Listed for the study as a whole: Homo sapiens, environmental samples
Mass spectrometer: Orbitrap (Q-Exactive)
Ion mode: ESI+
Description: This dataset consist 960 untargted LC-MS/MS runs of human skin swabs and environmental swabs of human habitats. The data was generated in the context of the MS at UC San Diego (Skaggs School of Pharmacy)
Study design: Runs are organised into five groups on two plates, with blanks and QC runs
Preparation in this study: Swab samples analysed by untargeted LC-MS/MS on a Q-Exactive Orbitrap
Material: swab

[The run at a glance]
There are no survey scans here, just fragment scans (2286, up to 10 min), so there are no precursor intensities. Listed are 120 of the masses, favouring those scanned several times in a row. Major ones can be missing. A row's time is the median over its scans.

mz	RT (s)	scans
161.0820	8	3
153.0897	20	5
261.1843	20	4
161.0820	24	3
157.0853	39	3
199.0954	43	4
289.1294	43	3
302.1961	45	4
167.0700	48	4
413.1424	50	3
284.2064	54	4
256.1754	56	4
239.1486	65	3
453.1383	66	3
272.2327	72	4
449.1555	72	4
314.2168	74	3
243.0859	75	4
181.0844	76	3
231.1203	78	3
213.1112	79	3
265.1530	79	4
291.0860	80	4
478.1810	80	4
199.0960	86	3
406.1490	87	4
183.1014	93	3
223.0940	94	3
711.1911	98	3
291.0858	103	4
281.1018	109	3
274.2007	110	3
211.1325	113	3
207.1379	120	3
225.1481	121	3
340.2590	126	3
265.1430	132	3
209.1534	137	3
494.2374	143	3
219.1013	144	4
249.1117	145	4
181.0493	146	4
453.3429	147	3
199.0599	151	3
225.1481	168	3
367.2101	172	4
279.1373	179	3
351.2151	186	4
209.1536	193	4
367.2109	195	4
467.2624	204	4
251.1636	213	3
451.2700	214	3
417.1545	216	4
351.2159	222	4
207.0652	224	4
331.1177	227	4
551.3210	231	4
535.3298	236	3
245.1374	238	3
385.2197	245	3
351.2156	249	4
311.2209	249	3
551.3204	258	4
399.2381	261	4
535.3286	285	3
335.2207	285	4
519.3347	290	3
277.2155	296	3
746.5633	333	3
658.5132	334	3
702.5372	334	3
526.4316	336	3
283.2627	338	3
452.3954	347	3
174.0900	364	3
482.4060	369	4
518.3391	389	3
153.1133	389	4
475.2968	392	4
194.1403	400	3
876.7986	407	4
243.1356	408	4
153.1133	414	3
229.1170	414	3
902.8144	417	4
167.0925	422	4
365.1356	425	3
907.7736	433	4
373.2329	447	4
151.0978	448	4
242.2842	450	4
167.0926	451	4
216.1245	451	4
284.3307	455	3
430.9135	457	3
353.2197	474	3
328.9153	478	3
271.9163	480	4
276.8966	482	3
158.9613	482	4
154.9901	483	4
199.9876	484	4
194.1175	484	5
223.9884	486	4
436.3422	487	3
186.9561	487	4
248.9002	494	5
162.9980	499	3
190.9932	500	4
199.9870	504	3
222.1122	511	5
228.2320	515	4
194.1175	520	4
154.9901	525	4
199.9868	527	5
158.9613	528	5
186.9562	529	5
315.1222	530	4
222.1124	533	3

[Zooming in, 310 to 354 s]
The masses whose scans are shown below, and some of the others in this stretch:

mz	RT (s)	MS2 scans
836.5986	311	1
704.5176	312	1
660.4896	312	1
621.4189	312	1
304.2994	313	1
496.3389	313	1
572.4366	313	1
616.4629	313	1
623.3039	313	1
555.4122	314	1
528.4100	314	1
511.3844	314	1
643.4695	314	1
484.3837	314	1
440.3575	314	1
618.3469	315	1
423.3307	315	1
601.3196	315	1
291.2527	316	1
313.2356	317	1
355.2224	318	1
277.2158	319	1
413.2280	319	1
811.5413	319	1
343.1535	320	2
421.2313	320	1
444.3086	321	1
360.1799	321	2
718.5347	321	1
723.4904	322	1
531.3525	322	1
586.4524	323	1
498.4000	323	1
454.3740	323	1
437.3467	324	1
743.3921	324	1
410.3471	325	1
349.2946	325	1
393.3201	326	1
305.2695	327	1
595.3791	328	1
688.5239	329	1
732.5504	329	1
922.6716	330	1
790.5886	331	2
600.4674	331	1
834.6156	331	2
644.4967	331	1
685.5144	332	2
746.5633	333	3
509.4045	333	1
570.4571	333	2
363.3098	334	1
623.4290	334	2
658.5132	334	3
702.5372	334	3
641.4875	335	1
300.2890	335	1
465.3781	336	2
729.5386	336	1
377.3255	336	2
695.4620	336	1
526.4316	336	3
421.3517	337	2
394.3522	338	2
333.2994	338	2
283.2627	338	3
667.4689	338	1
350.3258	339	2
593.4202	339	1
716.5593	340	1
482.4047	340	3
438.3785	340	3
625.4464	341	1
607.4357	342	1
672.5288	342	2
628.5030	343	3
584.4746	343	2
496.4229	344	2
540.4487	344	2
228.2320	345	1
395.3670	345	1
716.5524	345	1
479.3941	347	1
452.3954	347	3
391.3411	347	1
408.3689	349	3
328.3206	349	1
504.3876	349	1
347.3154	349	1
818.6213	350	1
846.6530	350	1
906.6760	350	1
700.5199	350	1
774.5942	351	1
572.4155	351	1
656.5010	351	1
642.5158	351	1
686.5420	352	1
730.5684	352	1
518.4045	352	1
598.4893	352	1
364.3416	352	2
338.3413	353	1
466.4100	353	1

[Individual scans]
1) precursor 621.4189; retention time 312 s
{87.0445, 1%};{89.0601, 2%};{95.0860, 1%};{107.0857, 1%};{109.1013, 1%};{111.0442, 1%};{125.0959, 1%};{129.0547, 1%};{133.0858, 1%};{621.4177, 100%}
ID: Tentatively CCCCCCCCCCOCCOCCOCCOCCOCCOCCOCCOCCOCCOCCO or a related isomer (C30H62O11, [M+Na]+). Class: Organooxygen compounds. Another ion of the same compound would help confirm this.
Peak assignments: m/z 87.0445 C4H7O2+; m/z 89.0601 C4H9O2+; m/z 95.0860 C7H11+; m/z 107.0857 C8H11+; m/z 109.1013 C8H13+; m/z 111.0442 C6H7O2+; m/z 129.0547 C6H9O3+; m/z 133.0858 C6H13O3+; m/z 621.4177 C30H62NaO11+ precursor

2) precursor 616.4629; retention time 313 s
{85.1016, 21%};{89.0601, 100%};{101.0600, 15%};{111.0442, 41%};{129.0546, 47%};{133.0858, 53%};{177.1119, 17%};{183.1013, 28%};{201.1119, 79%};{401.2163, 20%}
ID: Elutes with scan 1, and the two masses fit one molecule, C30H62O11, as [M+Na]+ there and [M+NH4]+ here. The ion is then C30H66NO11+.
Candidates for C30H62O11 [M+NH4]+, with the chance of each: CCCCCCCCCCOCCOCCOCCOCCOCCOCCOCCOCCOCCOCCO, p=31%; other, p=69%
Peak assignments: m/z 85.1016 C6H13+; m/z 89.0601 C4H9O2+; m/z 101.0600 C5H9O2+; m/z 111.0442 C6H7O2+; m/z 129.0546 C6H9O3+; m/z 133.0858 C6H13O3+; m/z 177.1119 C8H17O4+; m/z 183.1013 C10H15O3+; m/z 201.1119 C10H17O4+

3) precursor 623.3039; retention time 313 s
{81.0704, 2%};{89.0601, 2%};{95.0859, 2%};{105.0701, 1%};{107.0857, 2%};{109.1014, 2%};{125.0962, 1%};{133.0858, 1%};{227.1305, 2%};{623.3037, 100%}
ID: Ion formula C30H48NaO12+; adduct and structure open. Class: Carboxylic acids and derivatives. Another ion of the same compound would help confirm this.
Peak assignments: m/z 81.0704 C6H9+; m/z 89.0601 C4H9O2+; m/z 95.0859 C7H11+; m/z 105.0701 C8H9+; m/z 107.0857 C8H11+; m/z 109.1014 C8H13+; m/z 133.0858 C6H13O3+; m/z 623.3037 C30H48NaO12+ precursor

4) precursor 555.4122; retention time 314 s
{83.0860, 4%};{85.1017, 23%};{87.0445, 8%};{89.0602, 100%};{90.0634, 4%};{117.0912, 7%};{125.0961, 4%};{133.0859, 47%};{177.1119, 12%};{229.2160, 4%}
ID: Fragments with one fitting formula: 133.0859 C6H13O3+, 117.0912 C6H13O2+, 89.0602 C4H9O2+, 87.0445 C4H7O2+, 85.1017 C6H13+. Possible markers: 133.0859 (polyethylene glycol unit), 89.0602 (polyethylene glycol unit).

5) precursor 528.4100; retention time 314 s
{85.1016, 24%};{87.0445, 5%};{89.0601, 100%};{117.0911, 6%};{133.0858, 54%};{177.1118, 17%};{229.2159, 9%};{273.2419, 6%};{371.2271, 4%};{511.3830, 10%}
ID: Tentatively CCCCCCCCCCOCCOCCOCCOCCOCCOCCOCCOCCO or a related isomer (C26H54O9, [M+NH4]+). Class: Organooxygen compounds.
Peak assignments: m/z 85.1016 C6H13+; m/z 87.0445 C4H7O2+; m/z 89.0601 C4H9O2+; m/z 117.0911 C6H13O2+; m/z 133.0858 C6H13O3+; m/z 177.1118 C8H17O4+; m/z 229.2159 C14H29O2+; m/z 273.2419 C16H33O3+; m/z 371.2271 C16H35O9+ loss of C10H23N; m/z 511.3830 C26H55O9+ loss of NH3

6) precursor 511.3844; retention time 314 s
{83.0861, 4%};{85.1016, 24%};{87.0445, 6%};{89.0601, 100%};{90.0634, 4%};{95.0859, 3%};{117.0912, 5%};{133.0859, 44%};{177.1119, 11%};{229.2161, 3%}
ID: Appears at about the same time as scan 5, and the two masses fit one molecule, C26H54O9, as [M+NH4]+ there and [M+H]+ here. The ion is then C26H55O9+.
Candidates for C26H54O9 [M+H]+, with the chance of each: CCCCCCCCCCOCCOCCOCCOCCOCCOCCOCCOCCO, p=32%; CC(C)CCCCCCCOCCOCCOCCOCCOCCOCCOCCOCCO, p=3%; other, p=65%
Peak assignments: m/z 83.0861 C6H11+; m/z 85.1016 C6H13+; m/z 87.0445 C4H7O2+; m/z 89.0601 C4H9O2+; m/z 117.0912 C6H13O2+; m/z 133.0859 C6H13O3+; m/z 177.1119 C8H17O4+

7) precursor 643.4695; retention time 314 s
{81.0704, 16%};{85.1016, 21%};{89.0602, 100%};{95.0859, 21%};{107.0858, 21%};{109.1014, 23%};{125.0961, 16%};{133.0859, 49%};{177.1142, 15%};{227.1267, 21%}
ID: Fragments with one fitting formula: 133.0859 C6H13O3+, 109.1014 C8H13+, 107.0858 C8H11+, 95.0859 C7H11+, 89.0602 C4H9O2+, 85.1016 C6H13+, 81.0704 C6H9+. Possible markers: 133.0859 (polyethylene glycol unit), 89.0602 (polyethylene glycol unit).

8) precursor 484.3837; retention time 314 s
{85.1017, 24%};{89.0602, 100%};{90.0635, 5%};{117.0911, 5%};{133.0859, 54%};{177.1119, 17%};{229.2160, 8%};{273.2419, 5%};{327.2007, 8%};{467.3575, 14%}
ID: Tentatively CCCCCCCCCCOCCOCCOCCOCCOCCOCCOCCO or a related isomer (C24H50O8, [M+NH4]+). Class: Organooxygen compounds.
Peak assignments: m/z 85.1017 C6H13+; m/z 89.0602 C4H9O2+; m/z 117.0911 C6H13O2+; m/z 133.0859 C6H13O3+; m/z 177.1119 C8H17O4+; m/z 229.2160 C14H29O2+; m/z 327.2007 C14H31O8+ loss of C10H23N; m/z 467.3575 C24H51O8+ loss of NH3

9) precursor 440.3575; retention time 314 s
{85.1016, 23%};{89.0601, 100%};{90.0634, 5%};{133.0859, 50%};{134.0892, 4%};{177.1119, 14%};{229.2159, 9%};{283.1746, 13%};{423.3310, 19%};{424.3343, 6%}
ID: Tentatively CCCCCCCCCCOCCOCCOCCOCCOCCOCCO or a related isomer (C22H46O7, [M+NH4]+).
Candidates for C22H46O7 [M+NH4]+, with the chance of each: CCCCCCCCCCOCCOCCOCCOCCOCCOCCO, p=40%; CC(C)CCCCCCCOCCOCCOCCOCCOCCOCCO, p=6%; other, p=54%
Peak assignments: m/z 85.1016 C6H13+; m/z 89.0601 C4H9O2+; m/z 133.0859 C6H13O3+; m/z 177.1119 C8H17O4+; m/z 229.2159 C14H29O2+; m/z 283.1746 C12H27O7+ loss of C10H23N; m/z 423.3310 C22H47O7+ loss of NH3

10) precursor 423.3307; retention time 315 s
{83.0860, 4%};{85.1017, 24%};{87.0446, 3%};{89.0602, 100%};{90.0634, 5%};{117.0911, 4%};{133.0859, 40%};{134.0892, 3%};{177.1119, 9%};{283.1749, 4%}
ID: Elutes with scan 9, and the two masses fit one molecule, C22H46O7, as [M+NH4]+ there and [M+H]+ here. Tentatively CCCCCCCCCCOCCOCCOCCOCCOCCOCCO or a related isomer (C22H46O7, [M+H]+). Class: Organooxygen compounds.
Peak assignments: m/z 85.1017 C6H13+; m/z 89.0602 C4H9O2+; m/z 133.0859 C6H13O3+; m/z 177.1119 C8H17O4+

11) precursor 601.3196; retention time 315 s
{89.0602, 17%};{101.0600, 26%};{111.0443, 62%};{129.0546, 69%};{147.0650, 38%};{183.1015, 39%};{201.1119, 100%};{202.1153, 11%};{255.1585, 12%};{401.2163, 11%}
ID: Likely (AA-BD)3 cyclic, O=C1CCCCC(=O)OCCCCOC(=O)CCCCC(=O)OCCCCOC(=O)CCCCC(=O)OCCCCO1 (C30H48O12, [M+H]+). Class: Carboxylic acids and derivatives.
Candidates for C30H48O12 [M+H]+, with the chance of each: (AA-BD)3 cyclic, O=C1CCCCC(=O)OCCCCOC(=O)CCCCC(=O)OCCCCOC(=O)CCCCC(=O)OCCCCO1, p=78%; other, p=22%
Peak assignments: m/z 89.0602 C4H9O2+; m/z 101.0600 C5H9O2+; m/z 111.0443 C6H7O2+; m/z 129.0546 C6H9O3+; m/z 147.0650 C6H11O4+; m/z 183.1015 C10H15O3+; m/z 201.1119 C10H17O4+; m/z 255.1585 C14H23O4+; m/z 401.2163 C20H33O8+

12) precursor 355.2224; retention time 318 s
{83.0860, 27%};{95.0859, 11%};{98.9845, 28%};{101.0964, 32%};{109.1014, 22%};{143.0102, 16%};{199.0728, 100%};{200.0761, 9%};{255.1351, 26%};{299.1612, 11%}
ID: C16H36O6P+; most likely C16H35O6P as [M+H]+. No structure assigned. Class: Organic phosphoric acids and derivatives.
Candidates for C16H35O6P [M+H]+, with the chance of each: CCCCOCCOP(=O)(OCCCC)OCCOCCCC (in silico), p=22%; other, p=78%
Peak assignments: m/z 83.0860 C6H11+; m/z 95.0859 C7H11+; m/z 98.9845 H4O4P+; m/z 101.0964 C6H13O+; m/z 109.1014 C8H13+; m/z 143.0102 C2H8O5P+; m/z 199.0728 C6H16O5P+ loss of C10H20O; m/z 255.1351 C10H24O5P+ loss of C6H12O; m/z 299.1612 C12H28O6P+ loss of C4H8

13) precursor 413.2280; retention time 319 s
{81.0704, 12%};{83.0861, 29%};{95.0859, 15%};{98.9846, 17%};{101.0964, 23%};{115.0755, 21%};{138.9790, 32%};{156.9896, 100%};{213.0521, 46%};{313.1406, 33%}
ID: C18H38O8P+; most likely C18H37O8P as [M+H]+. No structure assigned.
Candidates for C18H37O8P [M+H]+, with the chance of each: CCCCOCCOP(=O)(OCCOCCCC)OCC(=O)OCCCC (in silico), p=17%; other, p=83%
Peak assignments: m/z 81.0704 C6H9+; m/z 83.0861 C6H11+; m/z 95.0859 C7H11+; m/z 98.9846 H4O4P+; m/z 101.0964 C6H13O+; m/z 115.0755 C6H11O2+; m/z 138.9790 C2H4O5P+; m/z 156.9896 C2H6O6P+; m/z 213.0521 C6H14O6P+; m/z 313.1406 C12H26O7P+ loss of C6H12O

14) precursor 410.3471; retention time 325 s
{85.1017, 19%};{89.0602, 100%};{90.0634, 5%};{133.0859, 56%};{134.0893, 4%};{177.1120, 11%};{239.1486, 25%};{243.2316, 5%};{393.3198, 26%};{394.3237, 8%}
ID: Tentatively 2-[2-[2-[2-(2-undecoxyethoxy)ethoxy]ethoxy]ethoxy]ethanol, CCCCCCCCCCCOCCOCCOCCOCCOCCO or a related isomer (C21H44O6, [M+NH4]+).
Peak assignments: m/z 85.1017 C6H13+; m/z 239.1486 C10H23O6+ loss of C11H25N; m/z 393.3198 C21H45O6+ loss of NH3

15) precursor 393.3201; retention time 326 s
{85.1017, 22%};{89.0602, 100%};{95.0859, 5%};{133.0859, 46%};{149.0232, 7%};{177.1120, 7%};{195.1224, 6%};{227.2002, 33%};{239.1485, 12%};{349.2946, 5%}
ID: Appears at about the same time as scan 14, and together they fit one molecule, C21H44O6, as [M+NH4]+ there and [M+H]+ here. The ion is then C21H45O6+.
Candidates for C21H44O6 [M+H]+, with the chance of each: 2-[2-[2-[2-(2-undecoxyethoxy)ethoxy]ethoxy]ethoxy]ethanol, CCCCCCCCCCCOCCOCCOCCOCCOCCO, p=51%; CCCCCCCCC(C)COCCOCCOCCOCCOCCO, p=4%; CCCCCCCC(C)CCOCCOCCOCCOCCOCCO, p=3%; CCCCCCC(C)CCCOCCOCCOCCOCCOCCO, p=3%; other, p=39%
Peak assignments: m/z 85.1017 C6H13+; m/z 95.0859 C7H11+; m/z 195.1224 C8H19O5+ loss of C13H26O; m/z 239.1485 C10H23O6+ loss of C11H22; m/z 349.2946 C19H41O5+ loss of C2H4O

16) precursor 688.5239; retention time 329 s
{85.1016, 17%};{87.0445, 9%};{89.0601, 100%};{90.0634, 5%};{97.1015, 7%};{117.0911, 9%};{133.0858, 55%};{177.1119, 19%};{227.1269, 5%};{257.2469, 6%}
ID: C34H74NO12+; most likely C34H70O12 as [M+NH4]+. No structure assigned. Class: Organooxygen compounds.
Candidates for C34H70O12 [M+NH4]+, with the chance of each: CCCCCCCCCCCCOCCOCCOCCOCCOCCOCCOCCOCCOCCOCCOCCO, p=46%; CCCCCCCCCCOCC(C)OCC(C)OCCOCCOCCOCCOCCOCCOCCOCCOCCO (in silico), p=6%; other, p=48%
Peak assignments: m/z 85.1016 C6H13+; m/z 87.0445 C4H7O2+; m/z 89.0601 C4H9O2+; m/z 97.1015 C7H13+; m/z 117.0911 C6H13O2+; m/z 133.0858 C6H13O3+; m/z 177.1119 C8H17O4+; m/z 227.1269 C12H19O4+; m/z 257.2469 C16H33O2+

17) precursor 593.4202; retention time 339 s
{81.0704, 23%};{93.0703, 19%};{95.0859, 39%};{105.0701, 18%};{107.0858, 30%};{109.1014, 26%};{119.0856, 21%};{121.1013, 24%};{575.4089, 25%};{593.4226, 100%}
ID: Level 4: C38H57O5+.
Peak assignments: m/z 81.0704 C6H9+; m/z 93.0703 C7H9+; m/z 95.0859 C7H11+; m/z 105.0701 C8H9+; m/z 107.0858 C8H11+; m/z 109.1014 C8H13+; m/z 119.0856 C9H11+; m/z 575.4089 C38H55O4+ loss of H2O; m/z 593.4226 C38H57O5+ precursor

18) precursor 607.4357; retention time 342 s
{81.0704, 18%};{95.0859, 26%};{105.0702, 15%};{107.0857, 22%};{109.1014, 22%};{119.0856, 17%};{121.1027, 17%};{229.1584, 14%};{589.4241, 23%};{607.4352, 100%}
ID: Level 4: C39H59O5+.
Peak assignments: m/z 81.0704 C6H9+; m/z 95.0859 C7H11+; m/z 105.0702 C8H9+; m/z 107.0857 C8H11+; m/z 109.1014 C8H13+; m/z 119.0856 C9H11+; m/z 229.1584 C16H21O+; m/z 589.4241 C39H57O4+ loss of H2O; m/z 607.4352 C39H59O5+ precursor

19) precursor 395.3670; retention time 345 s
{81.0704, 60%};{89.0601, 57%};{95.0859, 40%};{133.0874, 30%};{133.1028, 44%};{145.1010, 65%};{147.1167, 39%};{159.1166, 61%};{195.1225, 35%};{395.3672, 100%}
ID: Ion formula probably C29H47+.
Peak assignments: m/z 81.0704 C6H9+; m/z 95.0859 C7H11+; m/z 145.1010 C11H13+; m/z 147.1167 C11H15+; m/z 159.1166 C12H15+; m/z 395.3672 C29H47+ precursor

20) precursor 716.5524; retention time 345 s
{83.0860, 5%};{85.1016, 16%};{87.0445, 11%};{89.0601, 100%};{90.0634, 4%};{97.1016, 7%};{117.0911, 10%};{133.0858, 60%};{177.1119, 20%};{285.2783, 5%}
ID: Tentatively CCCCCCCCCCCCCCOCCOCCOCCOCCOCCOCCOCCOCCOCCOCCOCCO or a related isomer (C36H74O12, [M+NH4]+). Class: Organooxygen compounds.
Peak assignments: m/z 83.0860 C6H11+; m/z 85.1016 C6H13+; m/z 87.0445 C4H7O2+; m/z 89.0601 C4H9O2+; m/z 97.1016 C7H13+; m/z 117.0911 C6H13O2+; m/z 133.0858 C6H13O3+; m/z 177.1119 C8H17O4+; m/z 285.2783 C18H37O2+

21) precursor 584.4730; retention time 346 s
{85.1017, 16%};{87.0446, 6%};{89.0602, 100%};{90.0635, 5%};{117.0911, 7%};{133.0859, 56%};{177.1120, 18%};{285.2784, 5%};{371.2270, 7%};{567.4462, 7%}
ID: Tentatively CCCCCCCCCCCCCCOCCOCCOCCOCCOCCOCCOCCOCCO or a related isomer (C30H62O9, [M+NH4]+).
Peak assignments: m/z 85.1017 C6H13+; m/z 87.0446 C4H7O2+; m/z 89.0602 C4H9O2+; m/z 117.0911 C6H13O2+; m/z 133.0859 C6H13O3+; m/z 177.1120 C8H17O4+; m/z 285.2784 C18H37O2+; m/z 371.2270 C16H35O9+; m/z 567.4462 C30H63O9+ loss of NH3

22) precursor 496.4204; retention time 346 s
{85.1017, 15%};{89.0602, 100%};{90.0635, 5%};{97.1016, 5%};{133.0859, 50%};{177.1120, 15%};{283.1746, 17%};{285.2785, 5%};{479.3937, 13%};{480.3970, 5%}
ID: Tentatively 3,6,9,12,15,18-Hexaoxadotriacontan-1-ol, CCCCCCCCCCCCCCOCCOCCOCCOCCOCCOCCO or a related isomer (C26H54O7, [M+NH4]+). Class: Organooxygen compounds.
Peak assignments: m/z 85.1017 C6H13+; m/z 97.1016 C7H13+; m/z 283.1746 C12H27O7+; m/z 479.3937 C26H55O7+ loss of NH3

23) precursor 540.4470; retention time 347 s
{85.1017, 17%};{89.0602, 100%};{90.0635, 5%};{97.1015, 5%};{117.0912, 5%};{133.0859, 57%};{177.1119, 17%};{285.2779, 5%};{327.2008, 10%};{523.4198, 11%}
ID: Tentatively CCCCCCCCCCCCCCOCCOCCOCCOCCOCCOCCOCCO or a related isomer (C28H58O8, [M+NH4]+).
Peak assignments: m/z 85.1017 C6H13+; m/z 97.1015 C7H13+; m/z 117.0912 C6H13O2+; m/z 285.2779 C18H37O2+; m/z 327.2008 C14H31O8+; m/z 523.4198 C28H59O8+ loss of NH3

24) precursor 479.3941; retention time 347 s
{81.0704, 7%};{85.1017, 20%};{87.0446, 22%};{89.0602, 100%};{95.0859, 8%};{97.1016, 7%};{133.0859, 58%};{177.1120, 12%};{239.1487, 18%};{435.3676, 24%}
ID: Tentatively 3,6,9,12,15,18-Hexaoxadotriacontan-1-ol, CCCCCCCCCCCCCCOCCOCCOCCOCCOCCOCCO or a related isomer (C26H54O7, [M+H]+). Class: Organooxygen compounds.
Peak assignments: m/z 81.0704 C6H9+; m/z 85.1017 C6H13+; m/z 87.0446 C4H7O2+; m/z 95.0859 C7H11+; m/z 97.1016 C7H13+; m/z 239.1487 C10H23O6+; m/z 435.3676 C24H51O6+ loss of C2H4O

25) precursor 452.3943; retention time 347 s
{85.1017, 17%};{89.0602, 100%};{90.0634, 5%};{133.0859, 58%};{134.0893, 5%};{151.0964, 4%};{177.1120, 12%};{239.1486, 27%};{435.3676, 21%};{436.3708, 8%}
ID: Tentatively CCCCCCCCCCCCCCOCCOCCOCCOCCOCCO or a related isomer (C24H50O6, [M+NH4]+). Class: Organooxygen compounds.
Peak assignments: m/z 85.1017 C6H13+; m/z 151.0964 C6H15O4+; m/z 239.1486 C10H23O6+; m/z 435.3676 C24H51O6+ loss of NH3

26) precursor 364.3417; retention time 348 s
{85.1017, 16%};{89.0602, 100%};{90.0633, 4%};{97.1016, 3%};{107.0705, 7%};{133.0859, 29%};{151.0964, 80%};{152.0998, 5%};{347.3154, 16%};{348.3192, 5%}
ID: Tentatively 2-[2-(2-tetradecoxyethoxy)ethoxy]ethanol, CCCCCCCCCCCCCCOCCOCCOCCO or a related isomer (C20H42O4, [M+NH4]+). Class: Organooxygen compounds.
Peak assignments: m/z 85.1017 C6H13+; m/z 107.0705 C4H11O3+; m/z 151.0964 C6H15O4+; m/z 347.3154 C20H43O4+ loss of NH3

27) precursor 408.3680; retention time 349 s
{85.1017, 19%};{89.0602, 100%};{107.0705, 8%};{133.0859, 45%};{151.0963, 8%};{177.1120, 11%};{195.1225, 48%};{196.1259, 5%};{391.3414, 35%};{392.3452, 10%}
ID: Tentatively 2-[2-[2-(2-tetradecoxyethoxy)ethoxy]ethoxy]ethanol, CCCCCCCCCCCCCCOCCOCCOCCOCCO or a related isomer (C22H46O5, [M+NH4]+). Class: Organooxygen compounds.
Peak assignments: m/z 85.1017 C6H13+; m/z 107.0705 C4H11O3+; m/z 151.0963 C6H15O4+; m/z 195.1225 C8H19O5+; m/z 391.3414 C22H47O5+ loss of NH3

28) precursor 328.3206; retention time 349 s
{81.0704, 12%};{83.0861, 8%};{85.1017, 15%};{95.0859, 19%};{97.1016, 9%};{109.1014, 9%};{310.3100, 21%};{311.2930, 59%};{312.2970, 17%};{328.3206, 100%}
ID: [M+H]+ of C20H41NO2; probably NAE 18:0, CCCCCCCCCCCCCCCCCC(=O)NCCO or a near isomer. Class: Organonitrogen compounds.
Peak assignments: m/z 81.0704 C6H9+; m/z 83.0861 C6H11+; m/z 85.1017 C6H13+; m/z 95.0859 C7H11+; m/z 97.1016 C7H13+; m/z 109.1014 C8H13+; m/z 310.3100 C20H40NO+ loss of H2O; m/z 311.2930 C20H39O2+ loss of NH3; m/z 328.3206 C20H42NO2+ precursor

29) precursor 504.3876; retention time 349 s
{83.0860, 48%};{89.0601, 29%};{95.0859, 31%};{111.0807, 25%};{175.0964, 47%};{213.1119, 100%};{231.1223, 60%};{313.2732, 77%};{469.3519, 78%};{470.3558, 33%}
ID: Ion formula C27H54NO7+; adduct and structure open. Class: Glycerolipids.
Peak assignments: m/z 83.0860 C6H11+; m/z 95.0859 C7H11+; m/z 111.0807 C7H11O+; m/z 175.0964 C8H15O4+; m/z 213.1119 C11H17O4+; m/z 231.1223 C11H19O5+; m/z 313.2732 C19H37O3+ loss of C8H17NO4; m/z 469.3519 C27H49O6+ loss of H2O + NH3

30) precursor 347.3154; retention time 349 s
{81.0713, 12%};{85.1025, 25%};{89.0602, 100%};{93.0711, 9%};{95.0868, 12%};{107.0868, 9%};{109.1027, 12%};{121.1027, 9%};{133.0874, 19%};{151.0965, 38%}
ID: Elutes with scan 26, and the two masses fit one molecule, C20H42O4, as [M+NH4]+ there and [M+H]+ here. So this ion is probably C20H43O4+.
Candidates for C20H42O4 [M+H]+, with the chance of each: 2-[2-(2-tetradecoxyethoxy)ethoxy]ethanol, CCCCCCCCCCCCCCOCCOCCOCCO, p=14%; CCCCCCCCCCCCOCCOCC(C)OCC(C)O (in silico), p=5%; other, p=81%
Peak assignments: m/z 151.0965 C6H15O4+ loss of C14H28

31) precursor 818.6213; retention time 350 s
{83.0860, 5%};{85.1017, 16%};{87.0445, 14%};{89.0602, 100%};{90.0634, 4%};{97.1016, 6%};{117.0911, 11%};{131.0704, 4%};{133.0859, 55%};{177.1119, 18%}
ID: Tentatively CCCCCCCCCCCCCCCOCCOCCOCCOCCOCCOCCOCCOCCOCCOCCOCCOCCOCCO or a related isomer (C41H84O14, [M+NH4]+).
Peak assignments: m/z 83.0860 C6H11+; m/z 85.1017 C6H13+; m/z 87.0445 C4H7O2+; m/z 89.0602 C4H9O2+; m/z 97.1016 C7H13+; m/z 117.0911 C6H13O2+; m/z 131.0704 C6H11O3+; m/z 133.0859 C6H13O3+; m/z 177.1119 C8H17O4+

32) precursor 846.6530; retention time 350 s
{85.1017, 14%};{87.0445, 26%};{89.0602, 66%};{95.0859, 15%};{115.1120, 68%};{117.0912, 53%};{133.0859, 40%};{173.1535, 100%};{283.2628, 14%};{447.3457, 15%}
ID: C43H92NO14+; most likely C43H88O14 as [M+NH4]+. No structure assigned. Class: Organooxygen compounds.
Candidates for C43H88O14 [M+NH4]+, with the chance of each: CCCCOC(C)COC(C)COC(C)COC(C)COC(C)COC(C)COC(C)COC(C)COC(C)COC(C)COC(C)COC(C)COC(C)CO, p=5%; CCCCOCC(C)OCC(C)OCC(C)OCC(C)OCC(C)OCC(C)OCC(C)OCC(C)OCC(C)OCC(C)OCC(C)OCC(C)OCC(C)O (in silico), p=4%; CCCCOCCCOCCCOCCCOCCCOCCCOCCCOCCCOCCCOCCCOCCCOCCCOCCCOCCCO, p=3%; other, p=88%
Peak assignments: m/z 85.1017 C6H13+; m/z 87.0445 C4H7O2+; m/z 89.0602 C4H9O2+; m/z 95.0859 C7H11+; m/z 115.1120 C7H15O+; m/z 117.0912 C6H13O2+; m/z 133.0859 C6H13O3+; m/z 173.1535 C10H21O2+; m/z 283.2628 C18H35O2+; m/z 447.3457 C28H47O4+

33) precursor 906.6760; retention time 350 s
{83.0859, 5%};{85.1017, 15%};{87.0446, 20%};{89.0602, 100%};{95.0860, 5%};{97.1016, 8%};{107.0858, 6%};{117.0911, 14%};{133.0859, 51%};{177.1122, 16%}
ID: Ion formula probably C45H96NO16+. A better scan would help confirm this.
Candidates for C45H92O16 [M+NH4]+, with the chance of each: CCCCCCCCCCCCCCCOCCOCCOCCOCCOCCOCCOCCOCCOCCOCCOCCOCCOCCOCCOCCO, p=14%; other, p=86%
Peak assignments: m/z 83.0859 C6H11+; m/z 85.1017 C6H13+; m/z 87.0446 C4H7O2+; m/z 89.0602 C4H9O2+; m/z 95.0860 C7H11+; m/z 97.1016 C7H13+; m/z 107.0858 C8H11+; m/z 117.0911 C6H13O2+; m/z 133.0859 C6H13O3+; m/z 177.1122 C8H17O4+

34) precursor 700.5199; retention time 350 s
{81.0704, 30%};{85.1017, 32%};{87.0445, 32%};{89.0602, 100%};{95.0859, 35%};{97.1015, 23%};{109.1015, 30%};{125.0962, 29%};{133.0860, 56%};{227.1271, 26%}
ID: C35H74NO12+; most likely C35H70O12 as [M+NH4]+. No structure assigned. A better scan would help confirm this.
Candidates for C35H70O12 [M+NH4]+, with the chance of each: CCCCCCCCCCCCCCC(=O)OCCOCCOCCOCCOCCOCCOCCOCCOCCOCCO (in silico), p=13%; other, p=87%
Peak assignments: m/z 81.0704 C6H9+; m/z 85.1017 C6H13+; m/z 87.0445 C4H7O2+; m/z 89.0602 C4H9O2+; m/z 95.0859 C7H11+; m/z 97.1015 C7H13+; m/z 109.1015 C8H13+; m/z 133.0860 C6H13O3+; m/z 227.1271 C12H19O4+

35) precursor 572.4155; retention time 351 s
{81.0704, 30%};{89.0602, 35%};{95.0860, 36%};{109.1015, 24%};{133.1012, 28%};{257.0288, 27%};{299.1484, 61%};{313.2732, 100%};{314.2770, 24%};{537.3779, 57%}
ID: Ion formula probably C31H58NO8+.
Peak assignments: m/z 81.0704 C6H9+; m/z 95.0860 C7H11+; m/z 109.1015 C8H13+; m/z 133.1012 C10H13+; m/z 299.1484 C15H23O6+; m/z 313.2732 C19H37O3+; m/z 537.3779 C31H53O7+ loss of H2O + NH3

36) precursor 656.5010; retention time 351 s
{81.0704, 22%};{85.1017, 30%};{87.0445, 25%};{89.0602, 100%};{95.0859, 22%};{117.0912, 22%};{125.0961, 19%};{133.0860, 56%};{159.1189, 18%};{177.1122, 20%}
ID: Ion formula probably C34H71O11+. What was isolated is the M+1 isotope of that ion.

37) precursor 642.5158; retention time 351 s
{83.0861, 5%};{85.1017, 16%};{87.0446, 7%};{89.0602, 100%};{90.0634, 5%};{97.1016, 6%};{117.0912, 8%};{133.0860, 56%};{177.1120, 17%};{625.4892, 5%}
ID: Tentatively CCCCCCCCCCCCCCCOCCOCCOCCOCCOCCOCCOCCOCCOCCO or a related isomer (C33H68O10, [M+NH4]+).
Peak assignments: m/z 83.0861 C6H11+; m/z 85.1017 C6H13+; m/z 87.0446 C4H7O2+; m/z 89.0602 C4H9O2+; m/z 97.1016 C7H13+; m/z 117.0912 C6H13O2+; m/z 133.0860 C6H13O3+; m/z 177.1120 C8H17O4+; m/z 625.4892 C33H69O10+ loss of NH3

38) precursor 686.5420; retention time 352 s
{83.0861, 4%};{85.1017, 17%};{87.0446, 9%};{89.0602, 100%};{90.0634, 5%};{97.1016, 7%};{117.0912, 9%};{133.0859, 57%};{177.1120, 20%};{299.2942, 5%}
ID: Tentatively CCCCCCCCCCCCCCCOCCOCCOCCOCCOCCOCCOCCOCCOCCOCCO or a related isomer (C35H72O11, [M+NH4]+). Class: Organooxygen compounds.
Candidates for C35H72O11 [M+NH4]+, with the chance of each: CCCCCCCCCCCCCCCOCCOCCOCCOCCOCCOCCOCCOCCOCCOCCO, p=40%; other, p=60%
Peak assignments: m/z 83.0861 C6H11+; m/z 85.1017 C6H13+; m/z 87.0446 C4H7O2+; m/z 89.0602 C4H9O2+; m/z 97.1016 C7H13+; m/z 117.0912 C6H13O2+; m/z 133.0859 C6H13O3+; m/z 177.1120 C8H17O4+; m/z 299.2942 C19H39O2+

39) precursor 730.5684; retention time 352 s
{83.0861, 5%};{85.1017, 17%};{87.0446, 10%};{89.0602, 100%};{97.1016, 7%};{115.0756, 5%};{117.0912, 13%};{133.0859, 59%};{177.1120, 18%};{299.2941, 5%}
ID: Tentatively CCCCCCCCCCCCCCCOCCOCCOCCOCCOCCOCCOCCOCCOCCOCCOCCO or a related isomer (C37H76O12, [M+NH4]+). Class: Organooxygen compounds.
Candidates for C37H76O12 [M+NH4]+, with the chance of each: CCCCCCCCCCCCCCCOCCOCCOCCOCCOCCOCCOCCOCCOCCOCCOCCO, p=41%; other, p=59%
Peak assignments: m/z 83.0861 C6H11+; m/z 85.1017 C6H13+; m/z 87.0446 C4H7O2+; m/z 89.0602 C4H9O2+; m/z 97.1016 C7H13+; m/z 115.0756 C6H11O2+; m/z 117.0912 C6H13O2+; m/z 133.0859 C6H13O3+; m/z 177.1120 C8H17O4+; m/z 299.2941 C19H39O2+

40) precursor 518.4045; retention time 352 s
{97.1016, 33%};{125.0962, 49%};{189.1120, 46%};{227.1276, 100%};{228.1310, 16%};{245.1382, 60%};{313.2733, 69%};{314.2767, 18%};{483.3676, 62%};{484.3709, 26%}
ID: Ion formula probably C28H56NO7+.
Peak assignments: m/z 97.1016 C7H13+; m/z 189.1120 C9H17O4+; m/z 227.1276 C12H19O4+; m/z 245.1382 C12H21O5+; m/z 313.2733 C19H37O3+; m/z 483.3676 C28H51O6+ loss of H2O + NH3

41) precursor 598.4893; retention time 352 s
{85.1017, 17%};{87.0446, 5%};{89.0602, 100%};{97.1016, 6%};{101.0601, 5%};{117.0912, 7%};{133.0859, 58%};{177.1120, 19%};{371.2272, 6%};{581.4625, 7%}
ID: Tentatively CCCCCCCCCCCCCCCOCCOCCOCCOCCOCCOCCOCCOCCO or a related isomer (C31H64O9, [M+NH4]+). Class: Organooxygen compounds.
Peak assignments: m/z 85.1017 C6H13+; m/z 87.0446 C4H7O2+; m/z 97.1016 C7H13+; m/z 101.0601 C5H9O2+; m/z 117.0912 C6H13O2+; m/z 371.2272 C16H35O9+; m/z 581.4625 C31H65O9+ loss of NH3

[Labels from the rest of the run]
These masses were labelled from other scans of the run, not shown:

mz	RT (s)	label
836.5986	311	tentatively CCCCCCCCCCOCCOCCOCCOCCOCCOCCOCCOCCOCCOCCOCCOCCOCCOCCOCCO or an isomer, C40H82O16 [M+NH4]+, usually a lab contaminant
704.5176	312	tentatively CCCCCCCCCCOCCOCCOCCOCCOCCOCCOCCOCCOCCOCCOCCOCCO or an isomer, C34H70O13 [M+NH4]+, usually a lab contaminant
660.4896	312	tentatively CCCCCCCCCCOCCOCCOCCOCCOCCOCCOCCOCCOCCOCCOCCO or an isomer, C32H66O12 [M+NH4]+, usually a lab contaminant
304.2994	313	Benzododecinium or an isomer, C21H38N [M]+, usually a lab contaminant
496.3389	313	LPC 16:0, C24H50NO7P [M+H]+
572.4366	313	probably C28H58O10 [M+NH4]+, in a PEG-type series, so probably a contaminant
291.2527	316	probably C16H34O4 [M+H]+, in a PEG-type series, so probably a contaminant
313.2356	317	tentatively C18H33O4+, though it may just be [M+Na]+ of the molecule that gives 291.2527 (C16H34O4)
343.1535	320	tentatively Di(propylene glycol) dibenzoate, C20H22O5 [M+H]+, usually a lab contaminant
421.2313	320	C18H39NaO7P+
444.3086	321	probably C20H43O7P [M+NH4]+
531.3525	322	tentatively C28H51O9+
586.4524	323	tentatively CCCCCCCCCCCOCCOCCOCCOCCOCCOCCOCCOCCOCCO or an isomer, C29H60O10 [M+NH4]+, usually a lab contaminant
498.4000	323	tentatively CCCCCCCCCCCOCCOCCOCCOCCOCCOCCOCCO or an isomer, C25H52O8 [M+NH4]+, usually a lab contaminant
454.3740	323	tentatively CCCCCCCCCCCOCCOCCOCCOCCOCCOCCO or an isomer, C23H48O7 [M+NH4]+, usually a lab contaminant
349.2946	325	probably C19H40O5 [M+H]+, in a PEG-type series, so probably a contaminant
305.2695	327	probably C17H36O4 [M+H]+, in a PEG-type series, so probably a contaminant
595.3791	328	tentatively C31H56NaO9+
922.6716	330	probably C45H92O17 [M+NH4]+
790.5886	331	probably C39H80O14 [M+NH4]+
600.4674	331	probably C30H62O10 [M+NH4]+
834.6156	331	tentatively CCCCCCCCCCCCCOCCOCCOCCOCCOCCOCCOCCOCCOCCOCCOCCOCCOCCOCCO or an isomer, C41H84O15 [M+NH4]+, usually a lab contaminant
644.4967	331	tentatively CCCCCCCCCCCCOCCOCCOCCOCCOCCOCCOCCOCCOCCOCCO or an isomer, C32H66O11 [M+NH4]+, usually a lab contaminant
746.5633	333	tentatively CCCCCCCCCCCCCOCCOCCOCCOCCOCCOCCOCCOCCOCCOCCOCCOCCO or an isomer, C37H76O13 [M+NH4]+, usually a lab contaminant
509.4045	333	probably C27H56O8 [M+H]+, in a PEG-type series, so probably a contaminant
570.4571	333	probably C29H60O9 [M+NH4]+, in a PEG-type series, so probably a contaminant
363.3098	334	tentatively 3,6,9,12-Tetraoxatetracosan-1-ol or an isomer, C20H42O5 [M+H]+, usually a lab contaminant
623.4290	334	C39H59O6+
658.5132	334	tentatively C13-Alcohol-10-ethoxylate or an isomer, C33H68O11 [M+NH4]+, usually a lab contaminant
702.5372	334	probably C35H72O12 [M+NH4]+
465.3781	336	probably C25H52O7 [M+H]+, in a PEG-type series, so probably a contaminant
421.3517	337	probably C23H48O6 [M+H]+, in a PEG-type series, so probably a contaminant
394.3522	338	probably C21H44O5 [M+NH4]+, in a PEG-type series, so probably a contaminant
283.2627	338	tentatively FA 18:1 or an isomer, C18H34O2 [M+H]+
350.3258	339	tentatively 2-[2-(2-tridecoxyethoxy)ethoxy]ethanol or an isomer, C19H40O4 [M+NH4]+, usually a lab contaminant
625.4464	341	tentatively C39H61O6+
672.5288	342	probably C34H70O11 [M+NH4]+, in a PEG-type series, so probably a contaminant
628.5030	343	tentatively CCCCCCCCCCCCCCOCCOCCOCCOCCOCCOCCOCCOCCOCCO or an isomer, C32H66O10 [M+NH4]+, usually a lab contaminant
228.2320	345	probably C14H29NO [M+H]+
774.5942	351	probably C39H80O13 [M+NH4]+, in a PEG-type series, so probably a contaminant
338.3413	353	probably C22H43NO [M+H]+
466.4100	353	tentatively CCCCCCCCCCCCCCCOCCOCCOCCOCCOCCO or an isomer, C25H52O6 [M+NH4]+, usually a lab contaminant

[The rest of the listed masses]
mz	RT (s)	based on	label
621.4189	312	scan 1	tentatively CCCCCCCCCCOCCOCCOCCOCCOCCOCCOCCOCCOCCOCCO or an isomer, C30H62O11 [M+Na]+, usually a lab contaminant
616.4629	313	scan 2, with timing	probably [M+NH4]+ of the molecule that gives 621.4189 (tentatively CCCCCCCCCCOCCOCCOCCOCCOCCOCCOCCOCCOCCOCCO or an isomer), usually a lab contaminant
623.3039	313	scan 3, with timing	probably [M+Na]+ of the molecule that gives 601.3196 (likely (AA-BD)3 cyclic), usually a lab contaminant
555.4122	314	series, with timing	probably [M+H]+ of the molecule that gives 572.4366 (C28H58O10), in a PEG-type series, so probably a contaminant
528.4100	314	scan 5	tentatively CCCCCCCCCCOCCOCCOCCOCCOCCOCCOCCOCCO or an isomer, C26H54O9 [M+NH4]+, usually a lab contaminant
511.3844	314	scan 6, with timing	probably [M+H]+ of the molecule that gives 528.4100 (tentatively CCCCCCCCCCOCCOCCOCCOCCOCCOCCOCCOCCO or an isomer), usually a lab contaminant
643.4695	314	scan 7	unknown
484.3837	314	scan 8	tentatively CCCCCCCCCCOCCOCCOCCOCCOCCOCCOCCO or an isomer, C24H50O8 [M+NH4]+, usually a lab contaminant
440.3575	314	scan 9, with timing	probably [M+NH4]+ of the molecule that gives 423.3307 (tentatively CCCCCCCCCCOCCOCCOCCOCCOCCOCCO or an isomer), usually a lab contaminant
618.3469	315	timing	probably [M+NH4]+ of the molecule that gives 601.3196 (likely (AA-BD)3 cyclic), usually a lab contaminant
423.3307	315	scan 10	tentatively CCCCCCCCCCOCCOCCOCCOCCOCCOCCO or an isomer, C22H46O7 [M+H]+, usually a lab contaminant
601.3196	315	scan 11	likely (AA-BD)3 cyclic, C30H48O12 [M+H]+, usually a lab contaminant
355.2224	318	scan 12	probably C16H35O6P [M+H]+
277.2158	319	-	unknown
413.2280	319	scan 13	probably C18H37O8P [M+H]+
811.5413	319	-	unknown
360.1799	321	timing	probably [M+NH4]+ of the molecule that gives 343.1535 (tentatively Di(propylene glycol) dibenzoate), usually a lab contaminant
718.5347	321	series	probably a PEG-type polymer or detergent, one of a series 44.026 Da apart in neutral mass
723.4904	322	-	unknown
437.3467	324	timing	probably [M+H]+ of the molecule that gives 454.3740 (tentatively CCCCCCCCCCCOCCOCCOCCOCCOCCOCCO or an isomer), usually a lab contaminant
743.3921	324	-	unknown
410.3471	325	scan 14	tentatively 2-[2-[2-[2-(2-undecoxyethoxy)ethoxy]ethoxy]ethoxy]ethanol or an isomer, C21H44O6 [M+NH4]+, usually a lab contaminant
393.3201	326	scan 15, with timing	probably [M+H]+ of the molecule that gives 410.3471 (C21H44O6), usually a lab contaminant
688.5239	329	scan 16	probably C34H70O12 [M+NH4]+
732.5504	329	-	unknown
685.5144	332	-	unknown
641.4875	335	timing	probably [M+H]+ of the molecule that gives 658.5132 (tentatively C13-Alcohol-10-ethoxylate or an isomer), usually a lab contaminant
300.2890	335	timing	probably [M+NH4]+ of the molecule that gives 283.2627 (tentatively FA 18:1 or an isomer)
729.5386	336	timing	probably [M+H]+ of the molecule that gives 746.5633 (C37H76O13), usually a lab contaminant
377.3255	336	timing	probably [M+H]+ of the molecule that gives 394.3522 (C21H44O5), in a PEG-type series, so probably a contaminant
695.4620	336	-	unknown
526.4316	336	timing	probably [M+NH4]+ of the molecule that gives 509.4045 (C27H56O8), in a PEG-type series, so probably a contaminant
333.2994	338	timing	probably [M+H]+ of the molecule that gives 350.3258 (tentatively 2-[2-(2-tridecoxyethoxy)ethoxy]ethanol or an isomer), usually a lab contaminant
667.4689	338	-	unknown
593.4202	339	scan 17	C38H57O5+
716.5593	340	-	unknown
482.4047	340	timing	probably [M+NH4]+ of the molecule that gives 465.3781 (C25H52O7), in a PEG-type series, so probably a contaminant
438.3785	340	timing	probably [M+NH4]+ of the molecule that gives 421.3517 (C23H48O6), in a PEG-type series, so probably a contaminant
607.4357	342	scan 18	C39H59O5+
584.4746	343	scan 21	tentatively CCCCCCCCCCCCCCOCCOCCOCCOCCOCCOCCOCCOCCO or an isomer, C30H62O9 [M+NH4]+, usually a lab contaminant
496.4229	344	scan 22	tentatively 3,6,9,12,15,18-Hexaoxadotriacontan-1-ol or an isomer, C26H54O7 [M+NH4]+, usually a lab contaminant
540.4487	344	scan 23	tentatively CCCCCCCCCCCCCCOCCOCCOCCOCCOCCOCCOCCO or an isomer, C28H58O8 [M+NH4]+, usually a lab contaminant
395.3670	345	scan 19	tentatively C29H47+
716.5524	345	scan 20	tentatively CCCCCCCCCCCCCCOCCOCCOCCOCCOCCOCCOCCOCCOCCOCCOCCO or an isomer, C36H74O12 [M+NH4]+, usually a lab contaminant
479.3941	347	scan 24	tentatively 3,6,9,12,15,18-Hexaoxadotriacontan-1-ol or an isomer, C26H54O7 [M+H]+, usually a lab contaminant
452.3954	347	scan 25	tentatively CCCCCCCCCCCCCCOCCOCCOCCOCCOCCO or an isomer, C24H50O6 [M+NH4]+, usually a lab contaminant
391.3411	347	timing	probably [M+H]+ of the molecule that gives 408.3689 (C22H46O5), usually a lab contaminant
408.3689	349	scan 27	tentatively 2-[2-[2-(2-tetradecoxyethoxy)ethoxy]ethoxy]ethanol or an isomer, C22H46O5 [M+NH4]+, usually a lab contaminant
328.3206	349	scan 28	likely NAE 18:0 or an isomer, C20H41NO2 [M+H]+
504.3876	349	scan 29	C27H54NO7+
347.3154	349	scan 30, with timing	probably [M+H]+ of the molecule that gives 364.3416 (tentatively 2-[2-(2-tetradecoxyethoxy)ethoxy]ethanol or an isomer), usually a lab contaminant
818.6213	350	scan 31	tentatively CCCCCCCCCCCCCCCOCCOCCOCCOCCOCCOCCOCCOCCOCCOCCOCCOCCOCCO or an isomer, C41H84O14 [M+NH4]+, usually a lab contaminant
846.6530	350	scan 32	probably C43H88O14 [M+NH4]+
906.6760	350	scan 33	tentatively C45H96NO16+, in a PEG-type series, so probably a contaminant
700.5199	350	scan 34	probably C35H70O12 [M+NH4]+
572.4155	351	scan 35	tentatively C31H58NO8+
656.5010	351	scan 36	perhaps an isotope peak of C34H71O11+
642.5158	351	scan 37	tentatively CCCCCCCCCCCCCCCOCCOCCOCCOCCOCCOCCOCCOCCOCCO or an isomer, C33H68O10 [M+NH4]+, usually a lab contaminant
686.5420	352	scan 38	tentatively CCCCCCCCCCCCCCCOCCOCCOCCOCCOCCOCCOCCOCCOCCOCCO or an isomer, C35H72O11 [M+NH4]+, usually a lab contaminant
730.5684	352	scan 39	tentatively CCCCCCCCCCCCCCCOCCOCCOCCOCCOCCOCCOCCOCCOCCOCCOCCO or an isomer, C37H76O12 [M+NH4]+, usually a lab contaminant
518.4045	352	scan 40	tentatively C28H56NO7+
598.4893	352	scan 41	tentatively CCCCCCCCCCCCCCCOCCOCCOCCOCCOCCOCCOCCOCCO or an isomer, C31H64O9 [M+NH4]+, usually a lab contaminant
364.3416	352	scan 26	tentatively 2-[2-(2-tetradecoxyethoxy)ethoxy]ethanol or an isomer, C20H42O4 [M+NH4]+, usually a lab contaminant

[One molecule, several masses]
- At 312 s, 2 masses probably come from one molecule, tentatively CCCCCCCCCCOCCOCCOCCOCCOCCOCCOCCOCCOCCOCCO or an isomer (C30H62O11), usually a lab contaminant: 621.4189 [M+Na]+ and 616.4629 [M+NH4]+.
- At 313 s, 2 masses probably come from one molecule, C28H58O10, in a PEG-type series, so probably a contaminant: 572.4366 [M+NH4]+ and 555.4122 [M+H]+.
- At 314 s, 2 masses probably come from one molecule, tentatively CCCCCCCCCCOCCOCCOCCOCCOCCOCCOCCOCCO or an isomer (C26H54O9), usually a lab contaminant: 528.4100 [M+NH4]+ and 511.3844 [M+H]+.
- At 315 s, 2 masses probably come from one molecule, tentatively CCCCCCCCCCOCCOCCOCCOCCOCCOCCO or an isomer (C22H46O7), usually a lab contaminant: 423.3307 [M+H]+ and 440.3575 [M+NH4]+.
- At 315 s, 3 masses probably come from one molecule, likely (AA-BD)3 cyclic (C30H48O12), usually a lab contaminant: 601.3196 [M+H]+, 623.3039 [M+Na]+ and 618.3469 [M+NH4]+.
- At 320 s, 2 masses probably come from one molecule, tentatively Di(propylene glycol) dibenzoate (C20H22O5), usually a lab contaminant: 343.1535 [M+H]+ and 360.1799 [M+NH4]+.
- At 323 s, 2 masses probably come from one molecule, tentatively CCCCCCCCCCCOCCOCCOCCOCCOCCOCCO or an isomer (C23H48O7), usually a lab contaminant: 454.3740 [M+NH4]+ and 437.3467 [M+H]+.
- At 325 s, 2 masses probably come from one molecule, tentatively 2-[2-[2-[2-(2-undecoxyethoxy)ethoxy]ethoxy]ethoxy]ethanol or an isomer (C21H44O6), usually a lab contaminant: 410.3471 [M+NH4]+ and 393.3201 [M+H]+.
- At 333 s, 2 masses probably come from one molecule, tentatively CCCCCCCCCCCCCOCCOCCOCCOCCOCCOCCOCCOCCOCCOCCOCCOCCO or an isomer (C37H76O13), usually a lab contaminant: 746.5633 [M+NH4]+ and 729.5386 [M+H]+.
- At 333 s, 2 masses probably come from one molecule, C27H56O8, in a PEG-type series, so probably a contaminant: 509.4045 [M+H]+ and 526.4316 [M+NH4]+.
- At 334 s, 2 masses probably come from one molecule, tentatively C13-Alcohol-10-ethoxylate or an isomer (C33H68O11), usually a lab contaminant: 658.5132 [M+NH4]+ and 641.4875 [M+H]+.
- At 336 s, 2 masses probably come from one molecule, C25H52O7, in a PEG-type series, so probably a contaminant: 465.3781 [M+H]+ and 482.4047 [M+NH4]+.
- At 337 s, 2 masses probably come from one molecule, C23H48O6, in a PEG-type series, so probably a contaminant: 421.3517 [M+H]+ and 438.3785 [M+NH4]+.
- At 338 s, 2 masses probably come from one molecule, C21H44O5, in a PEG-type series, so probably a contaminant: 394.3522 [M+NH4]+ and 377.3255 [M+H]+.
- At 338 s, 2 masses probably come from one molecule, tentatively FA 18:1 or an isomer (C18H34O2): 283.2627 [M+H]+ and 300.2890 [M+NH4]+.
- At 339 s, 2 masses probably come from one molecule, tentatively 2-[2-(2-tridecoxyethoxy)ethoxy]ethanol or an isomer (C19H40O4), usually a lab contaminant: 350.3258 [M+NH4]+ and 333.2994 [M+H]+.
- At 349 s, 2 masses probably come from one molecule, tentatively 2-[2-[2-(2-tetradecoxyethoxy)ethoxy]ethoxy]ethanol or an isomer (C22H46O5), usually a lab contaminant: 408.3689 [M+NH4]+ and 391.3411 [M+H]+.
- At 352 s, 2 masses probably come from one molecule, tentatively 2-[2-(2-tetradecoxyethoxy)ethoxy]ethanol or an isomer (C20H42O4), usually a lab contaminant: 364.3416 [M+NH4]+ and 347.3154 [M+H]+.